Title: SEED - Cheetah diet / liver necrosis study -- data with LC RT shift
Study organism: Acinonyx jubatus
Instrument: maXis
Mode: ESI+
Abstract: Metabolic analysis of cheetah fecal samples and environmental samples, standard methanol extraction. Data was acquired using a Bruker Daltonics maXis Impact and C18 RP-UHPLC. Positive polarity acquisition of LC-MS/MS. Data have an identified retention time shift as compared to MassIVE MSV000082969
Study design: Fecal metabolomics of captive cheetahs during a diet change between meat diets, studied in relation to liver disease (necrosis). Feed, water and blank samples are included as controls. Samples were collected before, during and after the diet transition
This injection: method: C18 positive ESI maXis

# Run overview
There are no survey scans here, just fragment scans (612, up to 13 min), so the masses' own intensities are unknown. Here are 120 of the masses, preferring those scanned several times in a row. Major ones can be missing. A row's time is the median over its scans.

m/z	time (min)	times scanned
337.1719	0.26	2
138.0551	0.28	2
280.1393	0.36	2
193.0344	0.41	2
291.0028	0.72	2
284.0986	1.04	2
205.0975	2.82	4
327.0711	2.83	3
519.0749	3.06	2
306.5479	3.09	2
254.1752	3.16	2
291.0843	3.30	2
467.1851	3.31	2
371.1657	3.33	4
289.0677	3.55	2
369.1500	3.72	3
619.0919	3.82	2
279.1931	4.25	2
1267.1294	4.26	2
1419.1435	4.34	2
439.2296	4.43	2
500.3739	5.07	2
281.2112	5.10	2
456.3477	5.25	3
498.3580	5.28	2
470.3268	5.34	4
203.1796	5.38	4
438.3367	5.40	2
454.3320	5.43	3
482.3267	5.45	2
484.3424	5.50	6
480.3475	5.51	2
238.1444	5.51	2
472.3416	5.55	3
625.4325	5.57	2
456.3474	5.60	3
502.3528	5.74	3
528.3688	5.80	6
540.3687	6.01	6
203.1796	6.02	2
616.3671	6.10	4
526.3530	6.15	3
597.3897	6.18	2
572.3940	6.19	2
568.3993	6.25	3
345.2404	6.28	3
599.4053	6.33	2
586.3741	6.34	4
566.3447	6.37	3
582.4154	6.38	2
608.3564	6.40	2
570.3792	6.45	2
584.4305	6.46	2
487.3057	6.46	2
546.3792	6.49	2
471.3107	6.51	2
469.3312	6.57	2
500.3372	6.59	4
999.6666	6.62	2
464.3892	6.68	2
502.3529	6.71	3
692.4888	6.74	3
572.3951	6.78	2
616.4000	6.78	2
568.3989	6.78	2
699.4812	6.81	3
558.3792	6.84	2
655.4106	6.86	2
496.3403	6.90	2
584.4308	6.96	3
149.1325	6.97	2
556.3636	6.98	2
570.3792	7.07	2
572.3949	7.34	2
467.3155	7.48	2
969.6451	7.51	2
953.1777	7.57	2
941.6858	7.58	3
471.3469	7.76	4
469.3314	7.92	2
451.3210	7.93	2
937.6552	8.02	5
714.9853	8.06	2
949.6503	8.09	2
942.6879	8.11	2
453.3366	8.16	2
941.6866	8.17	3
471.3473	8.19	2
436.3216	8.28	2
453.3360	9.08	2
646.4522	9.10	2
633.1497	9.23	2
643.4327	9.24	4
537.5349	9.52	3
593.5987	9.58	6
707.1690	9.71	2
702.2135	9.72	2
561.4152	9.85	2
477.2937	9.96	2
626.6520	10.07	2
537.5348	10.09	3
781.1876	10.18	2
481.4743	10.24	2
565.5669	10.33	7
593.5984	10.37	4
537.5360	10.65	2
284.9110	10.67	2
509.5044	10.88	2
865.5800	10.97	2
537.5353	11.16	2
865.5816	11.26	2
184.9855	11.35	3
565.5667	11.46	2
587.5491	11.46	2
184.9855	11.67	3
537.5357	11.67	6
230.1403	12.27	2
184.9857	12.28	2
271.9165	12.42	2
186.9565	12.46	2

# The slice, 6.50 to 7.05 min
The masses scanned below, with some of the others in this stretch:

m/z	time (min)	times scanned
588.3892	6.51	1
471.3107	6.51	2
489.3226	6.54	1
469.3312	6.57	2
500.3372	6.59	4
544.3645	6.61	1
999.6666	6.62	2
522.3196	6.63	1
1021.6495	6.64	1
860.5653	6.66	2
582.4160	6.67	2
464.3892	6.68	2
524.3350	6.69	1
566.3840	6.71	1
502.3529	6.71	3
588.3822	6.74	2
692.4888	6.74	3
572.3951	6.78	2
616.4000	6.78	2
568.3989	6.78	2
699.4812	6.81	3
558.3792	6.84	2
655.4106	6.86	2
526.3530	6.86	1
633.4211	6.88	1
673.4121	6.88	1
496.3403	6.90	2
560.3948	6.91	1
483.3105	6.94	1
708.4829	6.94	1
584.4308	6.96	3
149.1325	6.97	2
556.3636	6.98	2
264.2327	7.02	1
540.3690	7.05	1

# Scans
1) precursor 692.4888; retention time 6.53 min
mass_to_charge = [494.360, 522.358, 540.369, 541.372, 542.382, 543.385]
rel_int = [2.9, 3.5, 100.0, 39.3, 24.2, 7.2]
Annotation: Formula candidates: C36H71NO9P+ 0.18. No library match.

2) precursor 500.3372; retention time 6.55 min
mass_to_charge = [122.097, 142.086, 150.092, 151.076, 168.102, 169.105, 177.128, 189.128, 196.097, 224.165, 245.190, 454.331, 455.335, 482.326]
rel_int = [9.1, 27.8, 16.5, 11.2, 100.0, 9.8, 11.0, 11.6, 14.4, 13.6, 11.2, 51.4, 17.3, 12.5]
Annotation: Composition C30H46NO5+; not identified further.
Fragment ions:
- 482.326 C30H44NO4+ loss of H2O
- 454.331 C29H44NO3+ loss of CH2O2
- 245.190 C17H25O+
- 224.165 C13H22NO2+
- 196.097 C10H14NO3+
- 189.128 C13H17O+
- 177.128 C12H17O+
- 168.102 C9H14NO2+
- 151.076 C9H11O2+
- 150.092 C9H12NO+
- 142.086 C7H12NO2+
- 122.097 C8H12N+

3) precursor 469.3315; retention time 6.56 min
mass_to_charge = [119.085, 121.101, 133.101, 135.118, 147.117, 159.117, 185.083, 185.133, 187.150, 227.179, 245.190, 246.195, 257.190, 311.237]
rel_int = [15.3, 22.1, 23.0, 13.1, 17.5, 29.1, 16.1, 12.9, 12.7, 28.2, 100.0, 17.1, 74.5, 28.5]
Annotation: Level 3: related to the [M+H-H2O]+ ion of 3-Oxolanosta-8,24-diene-21,26-dioic acid, CC(=CCCC(C(=O)O)C1CCC2(C)C3=C(CCC12C)C1(C)CCC(=O)C(C)(C)C1CC3)C(=O)O, with +H2 (+2.0157 Da). That gives C30H45O4+. Treat the relationship as a lead only.
Fragment ions:
- 257.190 C18H25O+
- 245.190 C17H25O+
- 227.179 C17H23+
- 185.133 C14H17+
- 159.117 C12H15+
- 147.117 C11H15+
- 135.118 C10H15+
- 133.101 C10H13+
- 121.101 C9H13+
- 119.085 C9H11+

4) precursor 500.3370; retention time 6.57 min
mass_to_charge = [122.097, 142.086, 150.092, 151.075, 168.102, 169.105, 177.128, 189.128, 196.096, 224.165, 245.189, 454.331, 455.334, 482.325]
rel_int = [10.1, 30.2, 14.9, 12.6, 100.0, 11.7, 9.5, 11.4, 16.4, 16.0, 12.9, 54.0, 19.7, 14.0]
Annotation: Composition C30H46NO5+; not identified further.
Fragment ions:
- 482.325 C30H44NO4+ loss of H2O
- 454.331 C29H44NO3+ loss of CH2O2
- 245.189 C17H25O+
- 224.165 C13H22NO2+
- 196.096 C10H14NO3+
- 189.128 C13H17O+
- 177.128 C12H17O+
- 168.102 C9H14NO2+
- 151.075 C9H11O2+
- 150.092 C9H12NO+
- 142.086 C7H12NO2+
- 122.097 C8H12N+

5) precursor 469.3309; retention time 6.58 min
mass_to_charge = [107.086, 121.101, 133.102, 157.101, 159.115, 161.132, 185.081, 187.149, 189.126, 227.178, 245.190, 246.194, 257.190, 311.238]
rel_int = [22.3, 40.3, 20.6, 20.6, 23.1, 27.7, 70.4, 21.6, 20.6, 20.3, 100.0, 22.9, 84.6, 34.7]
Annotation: Composition C30H45O4+; not identified further.
Fragment ions:
- 311.238 C22H31O+
- 257.190 C18H25O+
- 245.190 C17H25O+
- 185.081 C9H13O4+
- 157.101 C12H13+
- 133.102 C10H13+
- 121.101 C9H13+
- 107.086 C8H11+

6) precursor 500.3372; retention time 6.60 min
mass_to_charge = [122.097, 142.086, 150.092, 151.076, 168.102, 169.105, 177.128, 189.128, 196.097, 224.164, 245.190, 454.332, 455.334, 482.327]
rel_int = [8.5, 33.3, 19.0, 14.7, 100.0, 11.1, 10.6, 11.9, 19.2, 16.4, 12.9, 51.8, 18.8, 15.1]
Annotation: Composition C30H46NO5+; not identified further.
Fragment ions:
- 482.327 C30H44NO4+ loss of H2O
- 454.332 C29H44NO3+ loss of CH2O2
- 245.190 C17H25O+
- 224.164 C13H22NO2+
- 196.097 C10H14NO3+
- 189.128 C13H17O+
- 177.128 C12H17O+
- 168.102 C9H14NO2+
- 151.076 C9H11O2+
- 150.092 C9H12NO+
- 142.086 C7H12NO2+
- 122.097 C8H12N+

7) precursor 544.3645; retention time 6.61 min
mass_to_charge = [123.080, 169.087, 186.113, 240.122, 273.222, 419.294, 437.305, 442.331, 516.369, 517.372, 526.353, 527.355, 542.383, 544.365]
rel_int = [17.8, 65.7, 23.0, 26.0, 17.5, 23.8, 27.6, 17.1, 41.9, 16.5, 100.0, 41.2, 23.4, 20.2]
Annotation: Composition C32H50NO6+; not identified further.
Fragment ions:
- 544.365 C32H50NO6+ (precursor)
- 526.353 C32H48NO5+ loss of H2O
- 516.369 C31H50NO5+ loss of CO
- 442.331 C28H44NO3+
- 437.305 C29H41O3+
- 419.294 C29H39O2+
- 273.222 C19H29O+
- 240.122 C12H18NO4+
- 186.113 C9H16NO3+
- 169.087 C9H13O3+
- 123.080 C8H11O+

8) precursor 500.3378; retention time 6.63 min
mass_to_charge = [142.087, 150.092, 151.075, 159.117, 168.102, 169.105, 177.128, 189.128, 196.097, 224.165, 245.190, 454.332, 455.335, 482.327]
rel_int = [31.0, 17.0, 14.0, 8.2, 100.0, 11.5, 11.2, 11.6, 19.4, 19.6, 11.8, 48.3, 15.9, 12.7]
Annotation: Composition C30H46NO5+; not identified further.
Fragment ions:
- 482.327 C30H44NO4+ loss of H2O
- 454.332 C29H44NO3+ loss of CH2O2
- 245.190 C17H25O+
- 224.165 C13H22NO2+
- 196.097 C10H14NO3+
- 189.128 C13H17O+
- 177.128 C12H17O+
- 168.102 C9H14NO2+
- 159.117 C12H15+
- 151.075 C9H11O2+
- 150.092 C9H12NO+
- 142.087 C7H12NO2+

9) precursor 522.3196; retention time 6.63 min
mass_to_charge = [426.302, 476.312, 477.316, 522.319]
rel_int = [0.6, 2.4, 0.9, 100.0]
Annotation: Composition C30H45NNaO5+; not identified further. This ion alone may not settle the call.

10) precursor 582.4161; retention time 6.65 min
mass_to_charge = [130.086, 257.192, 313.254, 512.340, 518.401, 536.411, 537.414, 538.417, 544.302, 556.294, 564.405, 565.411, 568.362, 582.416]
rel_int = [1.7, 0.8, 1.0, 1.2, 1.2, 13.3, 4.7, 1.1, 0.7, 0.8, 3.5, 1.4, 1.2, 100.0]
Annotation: Best ion formula, uncertain: C36H56NO5+.
Fragment ions:
- 582.416 C36H56NO5+ (precursor)
- 565.411 C36H55NO4+•
- 564.405 C36H54NO4+ loss of H2O
- 536.411 C35H54NO3+ loss of CH2O2
- 518.401 C35H52NO2+ loss of CH2O2 + H2O
- 512.340 C31H46NO5+ loss of C5H10
- 313.254 C22H33O+
- 130.086 C6H12NO2+

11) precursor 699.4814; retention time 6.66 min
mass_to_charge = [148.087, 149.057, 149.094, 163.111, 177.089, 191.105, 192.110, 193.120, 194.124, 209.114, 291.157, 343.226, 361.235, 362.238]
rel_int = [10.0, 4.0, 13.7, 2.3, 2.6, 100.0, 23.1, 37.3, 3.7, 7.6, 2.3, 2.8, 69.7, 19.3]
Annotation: Best ion formula, uncertain: C40H68NaO8+.
Fragment ions:
- 361.235 C20H34NaO4+
- 193.120 C10H18NaO2+
- 191.105 C10H16NaO2+
- 149.094 C8H14NaO+

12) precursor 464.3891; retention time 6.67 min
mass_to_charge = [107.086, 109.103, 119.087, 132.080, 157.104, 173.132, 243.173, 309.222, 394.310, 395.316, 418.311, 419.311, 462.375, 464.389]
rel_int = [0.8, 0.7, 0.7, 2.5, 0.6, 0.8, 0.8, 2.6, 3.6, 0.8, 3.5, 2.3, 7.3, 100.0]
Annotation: By mass alone: 173.132 C13H17+, 132.080 C9H10N+, 107.086 C8H11+. No confident formula. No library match.

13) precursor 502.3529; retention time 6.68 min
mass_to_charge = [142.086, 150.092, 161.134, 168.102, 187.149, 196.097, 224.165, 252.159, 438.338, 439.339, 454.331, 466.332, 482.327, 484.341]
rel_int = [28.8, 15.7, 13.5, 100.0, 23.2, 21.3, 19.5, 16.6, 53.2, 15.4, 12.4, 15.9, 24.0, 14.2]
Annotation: Composition C30H48NO5+; not identified further.
Fragment ions:
- 484.341 C30H46NO4+ loss of H2O
- 466.332 C30H44NO3+ loss of 2 H2O
- 454.331 C29H44NO3+ loss of CH4O2
- 438.338 C29H44NO2+ loss of CH2O2 + H2O
- 252.159 C14H22NO3+
- 224.165 C13H22NO2+
- 196.097 C10H14NO3+
- 187.149 C14H19+
- 168.102 C9H14NO2+
- 150.092 C9H12NO+
- 142.086 C7H12NO2+

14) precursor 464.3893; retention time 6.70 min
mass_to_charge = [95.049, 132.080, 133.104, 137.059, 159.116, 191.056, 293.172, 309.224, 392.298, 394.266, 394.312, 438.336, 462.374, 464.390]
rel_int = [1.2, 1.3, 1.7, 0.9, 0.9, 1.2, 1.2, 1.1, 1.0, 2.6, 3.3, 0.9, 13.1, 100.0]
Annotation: Formula candidates: C32H50NO+ 0.55. Top candidate: [M+H]+ of C32H49NO. Under C32H50NO+: assigned product ions: 394.312 C27H40NO+, 159.116 C12H15+, 132.080 C9H10N+, 95.049 C6H7O+. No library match.

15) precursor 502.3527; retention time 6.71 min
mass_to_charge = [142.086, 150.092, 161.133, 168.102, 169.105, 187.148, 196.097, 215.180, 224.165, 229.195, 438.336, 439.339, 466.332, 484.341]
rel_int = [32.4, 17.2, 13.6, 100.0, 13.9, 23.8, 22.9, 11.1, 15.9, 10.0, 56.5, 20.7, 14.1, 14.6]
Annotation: Composition C30H48NO5+; not identified further.
Fragment ions:
- 484.341 C30H46NO4+ loss of H2O
- 466.332 C30H44NO3+ loss of 2 H2O
- 438.336 C29H44NO2+ loss of CH2O2 + H2O
- 229.195 C17H25+
- 224.165 C13H22NO2+
- 215.180 C16H23+
- 196.097 C10H14NO3+
- 187.148 C14H19+
- 168.102 C9H14NO2+
- 161.133 C12H17+
- 150.092 C9H12NO+
- 142.086 C7H12NO2+

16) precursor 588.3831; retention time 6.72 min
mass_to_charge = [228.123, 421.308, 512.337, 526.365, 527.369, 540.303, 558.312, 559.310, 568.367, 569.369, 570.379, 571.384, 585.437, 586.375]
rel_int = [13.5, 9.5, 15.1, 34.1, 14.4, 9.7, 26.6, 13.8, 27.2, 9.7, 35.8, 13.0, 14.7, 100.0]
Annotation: No confident formula. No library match.

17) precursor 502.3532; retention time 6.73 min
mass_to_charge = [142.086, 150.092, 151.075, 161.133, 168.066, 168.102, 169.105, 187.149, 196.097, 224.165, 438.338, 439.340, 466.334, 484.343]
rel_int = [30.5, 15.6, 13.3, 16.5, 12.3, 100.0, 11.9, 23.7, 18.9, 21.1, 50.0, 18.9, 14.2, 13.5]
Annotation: Composition C30H48NO5+; not identified further.
Fragment ions:
- 484.343 C30H46NO4+ loss of H2O
- 466.334 C30H44NO3+ loss of 2 H2O
- 438.338 C29H44NO2+ loss of CH2O2 + H2O
- 224.165 C13H22NO2+
- 196.097 C10H14NO3+
- 187.149 C14H19+
- 168.102 C9H14NO2+
- 168.066 C8H10NO3+
- 161.133 C12H17+
- 151.075 C9H11O2+
- 150.092 C9H12NO+
- 142.086 C7H12NO2+

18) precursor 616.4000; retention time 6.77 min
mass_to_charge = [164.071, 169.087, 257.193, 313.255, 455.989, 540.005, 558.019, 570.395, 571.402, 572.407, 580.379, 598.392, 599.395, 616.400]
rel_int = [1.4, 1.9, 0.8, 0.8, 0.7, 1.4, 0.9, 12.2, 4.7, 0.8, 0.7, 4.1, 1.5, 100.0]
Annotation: Mass differences fit H2O to 598.392, CH2O2 to 570.395. No confident formula. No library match.

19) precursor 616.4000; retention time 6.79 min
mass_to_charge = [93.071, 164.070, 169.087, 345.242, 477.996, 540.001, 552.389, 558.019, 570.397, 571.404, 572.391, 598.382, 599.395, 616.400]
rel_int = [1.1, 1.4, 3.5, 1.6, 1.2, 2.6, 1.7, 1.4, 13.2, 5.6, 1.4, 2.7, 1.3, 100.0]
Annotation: Mass differences fit CH2O2 to 570.397. No confident formula. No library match.

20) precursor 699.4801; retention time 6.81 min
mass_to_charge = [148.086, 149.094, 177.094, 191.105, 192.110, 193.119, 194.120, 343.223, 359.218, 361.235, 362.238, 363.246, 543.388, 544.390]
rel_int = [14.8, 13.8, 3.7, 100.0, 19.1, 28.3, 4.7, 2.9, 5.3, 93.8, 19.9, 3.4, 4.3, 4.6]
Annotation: Best ion formula, uncertain: C40H68NaO8+.
Fragment ions:
- 361.235 C20H34NaO4+
- 359.218 C20H32NaO4+
- 191.105 C10H16NaO2+
- 149.094 C8H14NaO+

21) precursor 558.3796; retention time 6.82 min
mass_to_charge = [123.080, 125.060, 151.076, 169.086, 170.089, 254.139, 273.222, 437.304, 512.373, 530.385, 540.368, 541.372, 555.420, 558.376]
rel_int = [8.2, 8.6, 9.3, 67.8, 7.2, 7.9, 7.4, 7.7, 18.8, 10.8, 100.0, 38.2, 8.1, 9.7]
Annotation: Best ion formula, uncertain: C33H52NO6+.
Fragment ions:
- 558.376 C33H52NO6+ (precursor)
- 540.368 C33H50NO5+ loss of H2O
- 530.385 C32H52NO5+ loss of CO
- 512.373 C32H50NO4+ loss of CH2O2
- 437.304 C29H41O3+
- 273.222 C19H29O+
- 254.139 C13H20NO4+
- 169.086 C9H13O3+
- 151.076 C9H11O2+
- 125.060 C7H9O2+
- 123.080 C8H11O+

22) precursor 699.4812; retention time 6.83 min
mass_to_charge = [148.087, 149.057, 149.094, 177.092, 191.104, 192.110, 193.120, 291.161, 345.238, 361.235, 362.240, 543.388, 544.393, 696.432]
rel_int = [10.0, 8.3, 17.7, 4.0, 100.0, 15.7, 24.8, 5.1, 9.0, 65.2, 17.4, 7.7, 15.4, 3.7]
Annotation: Best ion formula, uncertain: C40H68NaO8+.
Fragment ions:
- 361.235 C20H34NaO4+
- 291.161 C17H23O4+
- 193.120 C10H18NaO2+
- 191.104 C10H16NaO2+
- 149.094 C8H14NaO+
- 149.057 C7H10NaO2+

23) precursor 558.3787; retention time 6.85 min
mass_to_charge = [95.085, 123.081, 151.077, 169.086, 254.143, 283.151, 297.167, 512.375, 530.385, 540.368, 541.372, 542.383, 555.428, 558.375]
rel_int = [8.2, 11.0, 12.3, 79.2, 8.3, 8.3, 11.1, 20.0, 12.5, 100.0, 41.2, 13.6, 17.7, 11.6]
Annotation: Best ion formula, uncertain: C33H52NO6+.
Fragment ions:
- 558.375 C33H52NO6+ (precursor)
- 540.368 C33H50NO5+ loss of H2O
- 530.385 C32H52NO5+ loss of CO
- 512.375 C32H50NO4+ loss of CH2O2
- 169.086 C9H13O3+
- 123.081 C8H11O+

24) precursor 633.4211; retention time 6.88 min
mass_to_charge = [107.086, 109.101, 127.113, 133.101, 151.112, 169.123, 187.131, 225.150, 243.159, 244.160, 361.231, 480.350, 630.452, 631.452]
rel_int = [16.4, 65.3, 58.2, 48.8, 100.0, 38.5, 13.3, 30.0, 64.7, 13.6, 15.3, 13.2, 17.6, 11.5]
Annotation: By mass alone: 169.123 C10H17O2+, 151.112 C10H15O+, 133.101 C10H13+, 127.113 C8H15O+, 109.101 C8H13+, 107.086 C8H11+. No confident formula. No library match.

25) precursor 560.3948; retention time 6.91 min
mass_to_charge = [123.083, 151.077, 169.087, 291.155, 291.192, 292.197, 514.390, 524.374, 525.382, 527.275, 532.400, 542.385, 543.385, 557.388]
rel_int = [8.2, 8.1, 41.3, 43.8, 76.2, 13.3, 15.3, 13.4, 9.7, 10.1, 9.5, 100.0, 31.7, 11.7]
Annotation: Best ion formula, uncertain: C33H54NO6+. Much of the strong signal is not assigned to this ion.

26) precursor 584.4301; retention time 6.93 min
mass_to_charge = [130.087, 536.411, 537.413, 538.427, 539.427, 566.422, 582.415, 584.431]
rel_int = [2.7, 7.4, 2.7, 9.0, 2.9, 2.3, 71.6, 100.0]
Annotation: Best ion formula, uncertain: C36H58NO5+.

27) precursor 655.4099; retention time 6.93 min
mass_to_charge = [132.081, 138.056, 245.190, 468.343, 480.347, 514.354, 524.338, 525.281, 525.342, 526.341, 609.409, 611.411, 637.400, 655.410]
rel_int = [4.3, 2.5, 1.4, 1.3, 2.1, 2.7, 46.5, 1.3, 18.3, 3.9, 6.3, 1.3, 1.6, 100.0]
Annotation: By mass alone: 138.056 C7H8NO2+, 132.081 C9H10N+. No confident formula. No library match.

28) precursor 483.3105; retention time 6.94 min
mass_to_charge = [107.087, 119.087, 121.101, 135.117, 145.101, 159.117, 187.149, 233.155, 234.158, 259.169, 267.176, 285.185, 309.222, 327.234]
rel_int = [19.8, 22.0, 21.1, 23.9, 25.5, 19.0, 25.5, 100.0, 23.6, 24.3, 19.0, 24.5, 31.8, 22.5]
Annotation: Best ion formula, uncertain: C30H43O5+. The call may need more than this one scan.
Fragment ions:
- 327.234 C22H31O2+
- 309.222 C22H29O+
- 285.185 C19H25O2+
- 267.176 C19H23O+
- 259.169 C17H23O2+
- 233.155 C15H21O2+
- 187.149 C14H19+
- 159.117 C12H15+
- 145.101 C11H13+
- 135.117 C10H15+
- 121.101 C9H13+
- 107.087 C8H11+

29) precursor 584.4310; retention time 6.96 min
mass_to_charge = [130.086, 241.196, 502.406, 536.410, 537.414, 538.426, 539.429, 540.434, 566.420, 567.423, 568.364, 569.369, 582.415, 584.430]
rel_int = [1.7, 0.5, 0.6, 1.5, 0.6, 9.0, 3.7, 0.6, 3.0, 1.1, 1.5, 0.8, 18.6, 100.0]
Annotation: Best ion formula, uncertain: C36H58NO5+.

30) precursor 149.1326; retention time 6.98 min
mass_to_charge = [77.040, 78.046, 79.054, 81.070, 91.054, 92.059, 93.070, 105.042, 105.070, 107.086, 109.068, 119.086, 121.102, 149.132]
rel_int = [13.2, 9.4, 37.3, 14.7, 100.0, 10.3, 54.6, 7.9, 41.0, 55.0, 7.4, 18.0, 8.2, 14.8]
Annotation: Composition C11H17+; not identified further.
Fragment ions:
- 149.132 C11H17+ (precursor)
- 121.102 C9H13+ loss of C2H4
- 119.086 C9H11+ loss of C2H6
- 107.086 C8H11+ loss of C3H6
- 105.070 C8H9+ loss of C3H8
- 93.070 C7H9+ loss of C4H8
- 91.054 C7H7+ loss of C4H10
- 81.070 C6H9+ loss of C5H8
- 79.054 C6H7+ loss of C5H10

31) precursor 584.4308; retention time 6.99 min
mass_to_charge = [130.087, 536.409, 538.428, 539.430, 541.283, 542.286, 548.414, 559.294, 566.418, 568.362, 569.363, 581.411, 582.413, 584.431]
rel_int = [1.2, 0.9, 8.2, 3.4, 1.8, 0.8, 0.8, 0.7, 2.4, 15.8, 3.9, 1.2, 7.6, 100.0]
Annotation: Best ion formula, uncertain: C36H58NO5+.

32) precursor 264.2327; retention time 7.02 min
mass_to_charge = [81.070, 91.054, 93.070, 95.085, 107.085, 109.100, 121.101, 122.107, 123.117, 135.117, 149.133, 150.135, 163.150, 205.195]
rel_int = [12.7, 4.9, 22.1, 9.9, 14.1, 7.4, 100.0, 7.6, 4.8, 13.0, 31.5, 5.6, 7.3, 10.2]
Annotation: Composition C17H30NO+; not identified further. Class: Prenol lipids.
Fragment ions:
- 205.195 C15H25+ loss of C2H5NO
- 149.133 C11H17+
- 135.117 C10H15+
- 123.117 C9H15+
- 121.101 C9H13+
- 109.100 C8H13+
- 107.085 C8H11+
- 95.085 C7H11+
- 93.070 C7H9+
- 91.054 C7H7+
- 81.070 C6H9+

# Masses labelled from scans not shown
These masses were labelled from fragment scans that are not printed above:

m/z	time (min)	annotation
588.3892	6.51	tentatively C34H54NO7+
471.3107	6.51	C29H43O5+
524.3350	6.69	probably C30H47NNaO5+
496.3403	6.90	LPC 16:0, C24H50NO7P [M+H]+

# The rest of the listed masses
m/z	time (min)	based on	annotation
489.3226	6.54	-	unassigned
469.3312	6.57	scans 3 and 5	C30H45O4+
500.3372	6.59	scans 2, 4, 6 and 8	C30H46NO5+
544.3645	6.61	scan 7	C32H50NO6+
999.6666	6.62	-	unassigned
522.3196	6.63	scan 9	probably C30H45NNaO5+
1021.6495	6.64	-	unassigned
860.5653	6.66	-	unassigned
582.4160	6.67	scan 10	tentatively C36H56NO5+
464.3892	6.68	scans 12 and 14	unassigned
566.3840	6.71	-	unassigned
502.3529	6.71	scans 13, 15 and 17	C30H48NO5+
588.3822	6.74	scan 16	unassigned
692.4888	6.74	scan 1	unassigned
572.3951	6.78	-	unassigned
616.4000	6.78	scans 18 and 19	unassigned
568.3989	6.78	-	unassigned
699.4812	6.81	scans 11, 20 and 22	tentatively C40H68NaO8+
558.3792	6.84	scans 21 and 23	tentatively C33H52NO6+
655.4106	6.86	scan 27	unassigned
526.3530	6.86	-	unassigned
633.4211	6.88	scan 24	unassigned
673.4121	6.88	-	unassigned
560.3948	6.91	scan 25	tentatively C33H54NO6+ (the spectrum may be mixed)
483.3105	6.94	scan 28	tentatively C30H43O5+
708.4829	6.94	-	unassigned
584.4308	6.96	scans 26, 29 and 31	tentatively C36H58NO5+
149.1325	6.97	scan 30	C11H17+
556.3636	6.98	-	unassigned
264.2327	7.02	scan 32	C17H30NO+
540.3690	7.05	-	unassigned